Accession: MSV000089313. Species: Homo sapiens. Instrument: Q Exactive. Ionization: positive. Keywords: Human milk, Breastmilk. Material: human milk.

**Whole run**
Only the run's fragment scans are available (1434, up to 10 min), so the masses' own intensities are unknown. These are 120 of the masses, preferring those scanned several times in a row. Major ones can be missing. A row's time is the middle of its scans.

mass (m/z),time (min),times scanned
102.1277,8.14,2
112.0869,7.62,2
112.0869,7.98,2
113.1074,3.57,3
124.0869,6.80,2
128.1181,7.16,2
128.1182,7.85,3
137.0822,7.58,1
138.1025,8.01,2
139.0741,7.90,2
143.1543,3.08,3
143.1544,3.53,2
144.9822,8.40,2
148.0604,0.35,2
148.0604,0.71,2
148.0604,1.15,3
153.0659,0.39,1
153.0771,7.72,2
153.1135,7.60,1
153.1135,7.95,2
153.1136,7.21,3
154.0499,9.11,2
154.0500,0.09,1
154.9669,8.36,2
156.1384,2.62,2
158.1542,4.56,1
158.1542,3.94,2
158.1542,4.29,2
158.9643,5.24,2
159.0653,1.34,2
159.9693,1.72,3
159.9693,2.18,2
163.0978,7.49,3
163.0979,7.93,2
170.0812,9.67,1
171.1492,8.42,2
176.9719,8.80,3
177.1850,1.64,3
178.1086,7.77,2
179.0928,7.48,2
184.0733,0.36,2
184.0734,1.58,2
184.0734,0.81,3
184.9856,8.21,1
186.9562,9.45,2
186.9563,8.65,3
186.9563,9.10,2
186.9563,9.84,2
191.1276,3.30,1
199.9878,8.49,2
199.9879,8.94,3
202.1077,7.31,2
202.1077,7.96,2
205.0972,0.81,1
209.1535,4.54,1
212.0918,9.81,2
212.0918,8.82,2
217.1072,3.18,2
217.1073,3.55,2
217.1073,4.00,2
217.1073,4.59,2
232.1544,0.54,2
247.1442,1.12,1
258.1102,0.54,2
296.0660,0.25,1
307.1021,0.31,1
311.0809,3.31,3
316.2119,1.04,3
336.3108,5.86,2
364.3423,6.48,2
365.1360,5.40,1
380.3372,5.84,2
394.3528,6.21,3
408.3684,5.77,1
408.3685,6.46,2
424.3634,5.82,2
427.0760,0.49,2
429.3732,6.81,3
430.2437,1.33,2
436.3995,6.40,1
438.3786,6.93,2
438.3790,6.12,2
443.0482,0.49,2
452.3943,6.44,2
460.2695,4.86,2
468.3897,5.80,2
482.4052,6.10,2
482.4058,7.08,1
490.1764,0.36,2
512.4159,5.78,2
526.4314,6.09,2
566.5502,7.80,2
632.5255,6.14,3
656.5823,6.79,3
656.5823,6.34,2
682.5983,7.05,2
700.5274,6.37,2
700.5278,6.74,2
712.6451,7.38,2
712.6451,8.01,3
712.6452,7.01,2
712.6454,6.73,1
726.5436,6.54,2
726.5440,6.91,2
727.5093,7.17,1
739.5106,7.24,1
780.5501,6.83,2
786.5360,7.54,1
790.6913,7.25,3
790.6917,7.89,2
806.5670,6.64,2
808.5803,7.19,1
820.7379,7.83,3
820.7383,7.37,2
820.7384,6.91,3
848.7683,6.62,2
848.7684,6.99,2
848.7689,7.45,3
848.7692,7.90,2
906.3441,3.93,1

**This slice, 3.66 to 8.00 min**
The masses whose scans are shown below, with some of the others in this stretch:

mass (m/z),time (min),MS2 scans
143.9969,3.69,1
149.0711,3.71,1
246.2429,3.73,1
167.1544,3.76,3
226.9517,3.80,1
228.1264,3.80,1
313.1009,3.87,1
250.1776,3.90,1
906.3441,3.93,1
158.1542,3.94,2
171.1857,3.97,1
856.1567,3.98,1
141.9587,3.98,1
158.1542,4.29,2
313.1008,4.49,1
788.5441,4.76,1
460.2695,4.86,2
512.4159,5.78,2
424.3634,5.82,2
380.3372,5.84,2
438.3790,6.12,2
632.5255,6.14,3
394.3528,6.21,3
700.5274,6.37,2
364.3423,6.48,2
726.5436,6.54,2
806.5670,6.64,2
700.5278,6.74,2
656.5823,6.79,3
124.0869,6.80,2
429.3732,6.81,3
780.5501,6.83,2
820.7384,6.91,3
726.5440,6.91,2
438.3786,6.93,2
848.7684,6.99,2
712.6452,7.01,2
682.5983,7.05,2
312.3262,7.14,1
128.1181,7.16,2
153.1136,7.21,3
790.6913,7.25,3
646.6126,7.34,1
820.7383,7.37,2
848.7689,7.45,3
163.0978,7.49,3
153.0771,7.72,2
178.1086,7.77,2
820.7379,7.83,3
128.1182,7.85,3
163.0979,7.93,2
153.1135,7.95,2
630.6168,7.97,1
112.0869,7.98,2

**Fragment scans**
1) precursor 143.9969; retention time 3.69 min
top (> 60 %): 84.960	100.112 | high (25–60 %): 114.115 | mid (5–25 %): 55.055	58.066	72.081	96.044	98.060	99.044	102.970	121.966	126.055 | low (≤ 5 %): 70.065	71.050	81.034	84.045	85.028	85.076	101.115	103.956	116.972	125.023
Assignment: Likely inorganic or metal-containing ion. This scan alone may not settle the call.

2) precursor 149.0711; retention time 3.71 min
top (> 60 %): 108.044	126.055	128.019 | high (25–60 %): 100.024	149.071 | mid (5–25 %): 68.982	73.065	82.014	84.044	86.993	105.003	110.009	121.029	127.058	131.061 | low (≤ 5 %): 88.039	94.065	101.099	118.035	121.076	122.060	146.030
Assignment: The ion is C8H9N2O+. This scan alone may not settle the call. Some main peaks are unassigned, so the spectrum may be mixed.

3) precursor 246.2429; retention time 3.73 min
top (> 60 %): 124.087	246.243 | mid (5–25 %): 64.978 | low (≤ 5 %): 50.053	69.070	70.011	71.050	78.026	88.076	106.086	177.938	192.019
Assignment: The ion is C14H32NO2+.

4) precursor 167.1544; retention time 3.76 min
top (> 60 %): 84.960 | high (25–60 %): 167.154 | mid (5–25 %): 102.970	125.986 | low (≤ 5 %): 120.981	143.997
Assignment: Ion formula probably C10H19N2+. This ion alone may not settle the call. Some main peaks are unassigned, so the spectrum may be mixed.

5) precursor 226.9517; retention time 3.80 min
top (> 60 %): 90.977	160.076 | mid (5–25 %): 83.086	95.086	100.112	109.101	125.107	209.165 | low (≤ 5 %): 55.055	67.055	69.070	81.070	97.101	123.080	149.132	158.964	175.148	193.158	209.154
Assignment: Likely salt cluster ion.

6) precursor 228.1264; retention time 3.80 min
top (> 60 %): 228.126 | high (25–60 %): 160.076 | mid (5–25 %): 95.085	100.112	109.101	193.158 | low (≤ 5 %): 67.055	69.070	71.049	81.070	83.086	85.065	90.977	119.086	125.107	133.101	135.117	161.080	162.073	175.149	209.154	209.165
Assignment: Ranked ion formulas (unconfirmed): C11H19ClN3+ 0.14. Small ions: 135.117 C10H15+, 133.101 C10H13+, 125.107 C7H13N2+, 119.086 C9H11+, 109.101 C8H13+, 100.112 C6H14N+, 95.085 C7H11+, 83.086 C6H11+, 81.070 C6H9+, 69.070 C5H9+, 67.055 C5H7+.

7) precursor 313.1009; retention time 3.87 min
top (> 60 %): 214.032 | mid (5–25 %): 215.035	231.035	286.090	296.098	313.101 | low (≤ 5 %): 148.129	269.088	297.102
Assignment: Ion formula probably C17H17N2O2S+.
Annotated peaks: 313.101 = C17H17N2O2S+ (precursor); 296.098 = C17H16N2OS+•; 286.090 = C16H16NO2S+ loss of HCN; 214.032 = C12H8NOS+ loss of C5H9NO

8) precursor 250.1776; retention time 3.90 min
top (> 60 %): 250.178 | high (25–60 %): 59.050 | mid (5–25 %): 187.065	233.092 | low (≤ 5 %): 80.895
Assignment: Tentatively 13-aminotridec-8-enoic acid, NCCCCC=CCCCCCCC(=O)O or a related isomer (C13H25NO2, [M+Na]+). Likely class: Fatty Acyls. This ion alone may not settle the call.
Annotated peaks: 250.178 = C13H25NNaO2+ (precursor); 59.050 = C3H7O+ loss of C10H18NNaO

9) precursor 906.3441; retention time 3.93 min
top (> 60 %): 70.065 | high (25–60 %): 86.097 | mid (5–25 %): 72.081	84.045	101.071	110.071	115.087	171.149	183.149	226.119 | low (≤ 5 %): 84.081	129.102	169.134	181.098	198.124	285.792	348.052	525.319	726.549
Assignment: Small ions: 171.149 C9H19N2O+, 115.087 C5H11N2O+, 110.071 C5H8N3+, 101.071 C4H9N2O+, 86.097 C5H12N+, 84.045 C4H6NO+, 72.081 C4H10N+, 70.065 C4H8N+. Possible markers: 86.097 (leucine or isoleucine immonium), 84.045 (glutamate or glutamine fragment), 70.065 (proline immonium).

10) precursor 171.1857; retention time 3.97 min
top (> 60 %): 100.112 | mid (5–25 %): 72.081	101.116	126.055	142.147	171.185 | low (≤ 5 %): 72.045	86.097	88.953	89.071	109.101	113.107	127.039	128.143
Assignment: Likely formula C10H22N2 ([M+H]+, ion C10H23N2+).
Annotated peaks: 171.185 = C10H23N2+ (precursor); 128.143 = C8H18N+ loss of C2H5N; 113.107 = C6H13N2+ loss of C4H10; 100.112 = C6H14N+ loss of C4H9N; 86.097 = C5H12N+ loss of C5H11N; 72.081 = C4H10N+ loss of C6H13N

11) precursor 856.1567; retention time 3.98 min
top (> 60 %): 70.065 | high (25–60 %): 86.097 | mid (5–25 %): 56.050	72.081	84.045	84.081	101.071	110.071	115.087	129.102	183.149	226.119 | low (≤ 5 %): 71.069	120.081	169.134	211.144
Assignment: Small ions: 129.102 C6H13N2O+, 115.087 C5H11N2O+, 110.071 C5H8N3+, 101.071 C4H9N2O+, 86.097 C5H12N+, 84.081 C5H10N+, 84.045 C4H6NO+, 72.081 C4H10N+, 70.065 C4H8N+, 56.050 C3H6N+. Possible markers: 86.097 (leucine or isoleucine immonium), 84.045 (glutamate or glutamine fragment), 70.065 (proline immonium).

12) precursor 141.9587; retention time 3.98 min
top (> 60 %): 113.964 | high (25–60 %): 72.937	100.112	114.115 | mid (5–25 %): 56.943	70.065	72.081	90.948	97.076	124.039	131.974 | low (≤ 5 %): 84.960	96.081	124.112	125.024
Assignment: Likely inorganic or metal-containing ion.

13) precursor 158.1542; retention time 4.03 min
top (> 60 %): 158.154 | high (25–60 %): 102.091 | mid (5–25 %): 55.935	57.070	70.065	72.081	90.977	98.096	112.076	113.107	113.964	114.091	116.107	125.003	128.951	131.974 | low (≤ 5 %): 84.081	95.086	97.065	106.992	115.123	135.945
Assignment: Likely formula C9H19NO ([M+H]+, ion C9H20NO+).
Annotated peaks: 158.154 = C9H20NO+ (precursor); 116.107 = C6H14NO+ loss of C3H6; 114.091 = C6H12NO+ loss of C3H8; 102.091 = C5H12NO+ loss of C4H8; 98.096 = C6H12N+ loss of C3H8O; 95.086 = C7H11+; 84.081 = C5H10N+ loss of C4H10O; 72.081 = C4H10N+ loss of C5H10O; 70.065 = C4H8N+ loss of C5H12O; 57.070 = C4H9+ loss of C5H11NO
Chance of each structure for C9H19NO [M+H]+: 0.11 N-(2-methylpropyl)pentanamide, CCCCC(=O)NCC(C)C; 0.08 3-methyl-N-(2-methylpropyl)butanamide, CC(C)CNC(=O)CC(C)C; 0.04 N,N-dibutylformamide, CCCCN(C=O)CCCC; 0.77 none of these

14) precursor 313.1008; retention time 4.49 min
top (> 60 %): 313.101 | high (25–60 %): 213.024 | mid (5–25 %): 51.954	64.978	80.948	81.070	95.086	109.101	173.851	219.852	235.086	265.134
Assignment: Formula C17H16N2O2S ([M+H]+), rings plus double bonds: 11. No structure assigned.
Annotated peaks: 313.101 = C17H17N2O2S+ (precursor); 265.134 = C17H17N2O+ loss of OS; 235.086 = C15H11N2O+ loss of C2H6OS; 213.024 = C12H7NOS+•; 95.086 = C7H11+; 81.070 = C6H9+

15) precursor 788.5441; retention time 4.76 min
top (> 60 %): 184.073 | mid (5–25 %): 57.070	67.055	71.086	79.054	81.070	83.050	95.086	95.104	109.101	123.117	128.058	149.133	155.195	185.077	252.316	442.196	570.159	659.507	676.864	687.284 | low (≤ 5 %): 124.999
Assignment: Likely formula C42H78NO10P ([M+H]+, ion C42H79NO10P+).
Annotated peaks: 184.073 = C5H15NO4P+; 149.133 = C11H17+; 124.999 = C2H6O4P+; 123.117 = C9H15+; 109.101 = C8H13+; 95.086 = C7H11+; 83.050 = C5H7O+; 81.070 = C6H9+; 79.054 = C6H7+; 71.086 = C5H11+; 67.055 = C5H7+; 57.070 = C4H9+

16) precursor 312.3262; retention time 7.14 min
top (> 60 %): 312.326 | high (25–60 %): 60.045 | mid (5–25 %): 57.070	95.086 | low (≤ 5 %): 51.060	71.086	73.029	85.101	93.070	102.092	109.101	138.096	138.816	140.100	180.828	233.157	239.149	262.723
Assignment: Likely formula C20H41NO ([M+H]+, ion C20H42NO+).
Annotated peaks: 312.326 = C20H42NO+ (precursor); 109.101 = C8H13+; 102.092 = C5H12NO+; 95.086 = C7H11+; 93.070 = C7H9+; 85.101 = C6H13+; 71.086 = C5H11+; 60.045 = C2H6NO+; 57.070 = C4H9+
Chance of each structure for C20H41NO [M+H]+: 0.19 N-octadecylacetamide, CCCCCCCCCCCCCCCCCCNC(C)=O; 0.04 N-octadecan-2-ylacetamide, CCCCCCCCCCCCCCCCC(C)NC(C)=O; 0.77 none of these

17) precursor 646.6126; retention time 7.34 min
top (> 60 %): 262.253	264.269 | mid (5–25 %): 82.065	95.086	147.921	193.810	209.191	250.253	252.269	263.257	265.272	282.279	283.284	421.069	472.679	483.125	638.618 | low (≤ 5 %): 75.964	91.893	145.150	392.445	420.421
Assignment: Level 3: Cer 42:3;O2 | C42H79NO3 | [M+H]+. Sum composition; the individual chains are not resolved.
Annotated peaks: 420.421 = C28H54NO+; 282.279 = C18H36NO+; 264.269 = C18H34N+; 262.253 = C18H32N+; 252.269 = C17H34N+; 250.253 = C17H32N+; 209.191 = C14H25O+; 95.086 = C7H11+; 82.065 = C5H8N+

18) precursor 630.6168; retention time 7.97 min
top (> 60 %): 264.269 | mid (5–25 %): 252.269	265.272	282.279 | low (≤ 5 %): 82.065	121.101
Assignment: The fragments point to ceramide: Cer 18:1;O2/24:1, C42H81NO3, [M+H-H2O]+. Double-bond positions are not determined.
Annotated peaks: 282.279 = C18H36NO+; 264.269 = C18H34N+; 252.269 = C17H34N+; 82.065 = C5H8N+

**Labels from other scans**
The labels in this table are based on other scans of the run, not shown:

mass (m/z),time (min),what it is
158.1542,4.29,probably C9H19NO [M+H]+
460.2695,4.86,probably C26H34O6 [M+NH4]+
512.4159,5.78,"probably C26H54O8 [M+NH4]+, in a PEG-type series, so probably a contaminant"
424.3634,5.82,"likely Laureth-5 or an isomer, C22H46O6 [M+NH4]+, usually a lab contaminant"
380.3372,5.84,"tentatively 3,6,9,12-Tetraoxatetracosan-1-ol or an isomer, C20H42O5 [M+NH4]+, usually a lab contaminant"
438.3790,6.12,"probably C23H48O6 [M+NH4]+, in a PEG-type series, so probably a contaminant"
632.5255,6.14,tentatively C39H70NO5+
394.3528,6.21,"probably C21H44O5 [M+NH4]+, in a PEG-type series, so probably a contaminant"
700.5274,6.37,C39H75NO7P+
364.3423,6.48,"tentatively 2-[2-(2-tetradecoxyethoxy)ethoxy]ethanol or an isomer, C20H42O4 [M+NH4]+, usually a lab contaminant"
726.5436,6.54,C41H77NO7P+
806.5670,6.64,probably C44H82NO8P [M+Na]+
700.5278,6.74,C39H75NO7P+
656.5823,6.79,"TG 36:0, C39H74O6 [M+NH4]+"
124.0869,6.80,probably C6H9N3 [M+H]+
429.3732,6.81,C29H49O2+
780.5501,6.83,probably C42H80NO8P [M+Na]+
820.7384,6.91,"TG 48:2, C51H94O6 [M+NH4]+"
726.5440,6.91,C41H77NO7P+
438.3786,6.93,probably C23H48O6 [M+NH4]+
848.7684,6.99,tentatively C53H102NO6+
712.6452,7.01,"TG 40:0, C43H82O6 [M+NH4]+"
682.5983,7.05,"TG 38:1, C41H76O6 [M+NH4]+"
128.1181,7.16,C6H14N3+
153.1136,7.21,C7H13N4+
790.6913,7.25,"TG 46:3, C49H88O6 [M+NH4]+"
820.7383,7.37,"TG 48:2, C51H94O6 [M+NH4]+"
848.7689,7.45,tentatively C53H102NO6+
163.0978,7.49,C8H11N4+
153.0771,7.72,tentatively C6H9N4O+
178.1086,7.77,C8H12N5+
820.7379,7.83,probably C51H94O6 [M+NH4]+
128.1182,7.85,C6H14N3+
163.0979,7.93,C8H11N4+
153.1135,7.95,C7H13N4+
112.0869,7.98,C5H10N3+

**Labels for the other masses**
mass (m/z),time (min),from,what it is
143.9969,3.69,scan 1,probably an inorganic or metal-containing ion
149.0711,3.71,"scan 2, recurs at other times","probably C8H9N2O+ (the spectrum may be mixed) (perhaps background, or a peak's tail)"
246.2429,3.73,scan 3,probably C14H32NO2+
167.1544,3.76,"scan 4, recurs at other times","tentatively C10H19N2+ (the spectrum may be mixed) (perhaps background, or a peak's tail)"
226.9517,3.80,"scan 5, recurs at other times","probably a salt cluster ion (perhaps background, or a peak's tail)"
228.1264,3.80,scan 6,unlabelled
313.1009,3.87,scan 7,tentatively C17H17N2O2S+
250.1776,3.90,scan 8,"tentatively 13-aminotridec-8-enoic acid or an isomer, C13H25NO2 [M+Na]+"
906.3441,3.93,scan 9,unlabelled
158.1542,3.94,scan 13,probably C9H19NO [M+H]+
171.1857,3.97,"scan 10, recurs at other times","probably C10H22N2 [M+H]+ (perhaps background, or a peak's tail)"
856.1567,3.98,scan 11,unlabelled
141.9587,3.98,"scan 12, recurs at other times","probably an inorganic or metal-containing ion (perhaps background, or a peak's tail)"
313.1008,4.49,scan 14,probably C17H16N2O2S [M+H]+
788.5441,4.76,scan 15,probably C42H78NO10P [M+H]+
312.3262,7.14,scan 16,probably C20H41NO [M+H]+
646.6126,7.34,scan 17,"Cer 42:3;O2, C42H79NO3 [M+H]+"
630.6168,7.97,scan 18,"Cer 18:1;O2/24:1, C42H81NO3 [M+H-H2O]+"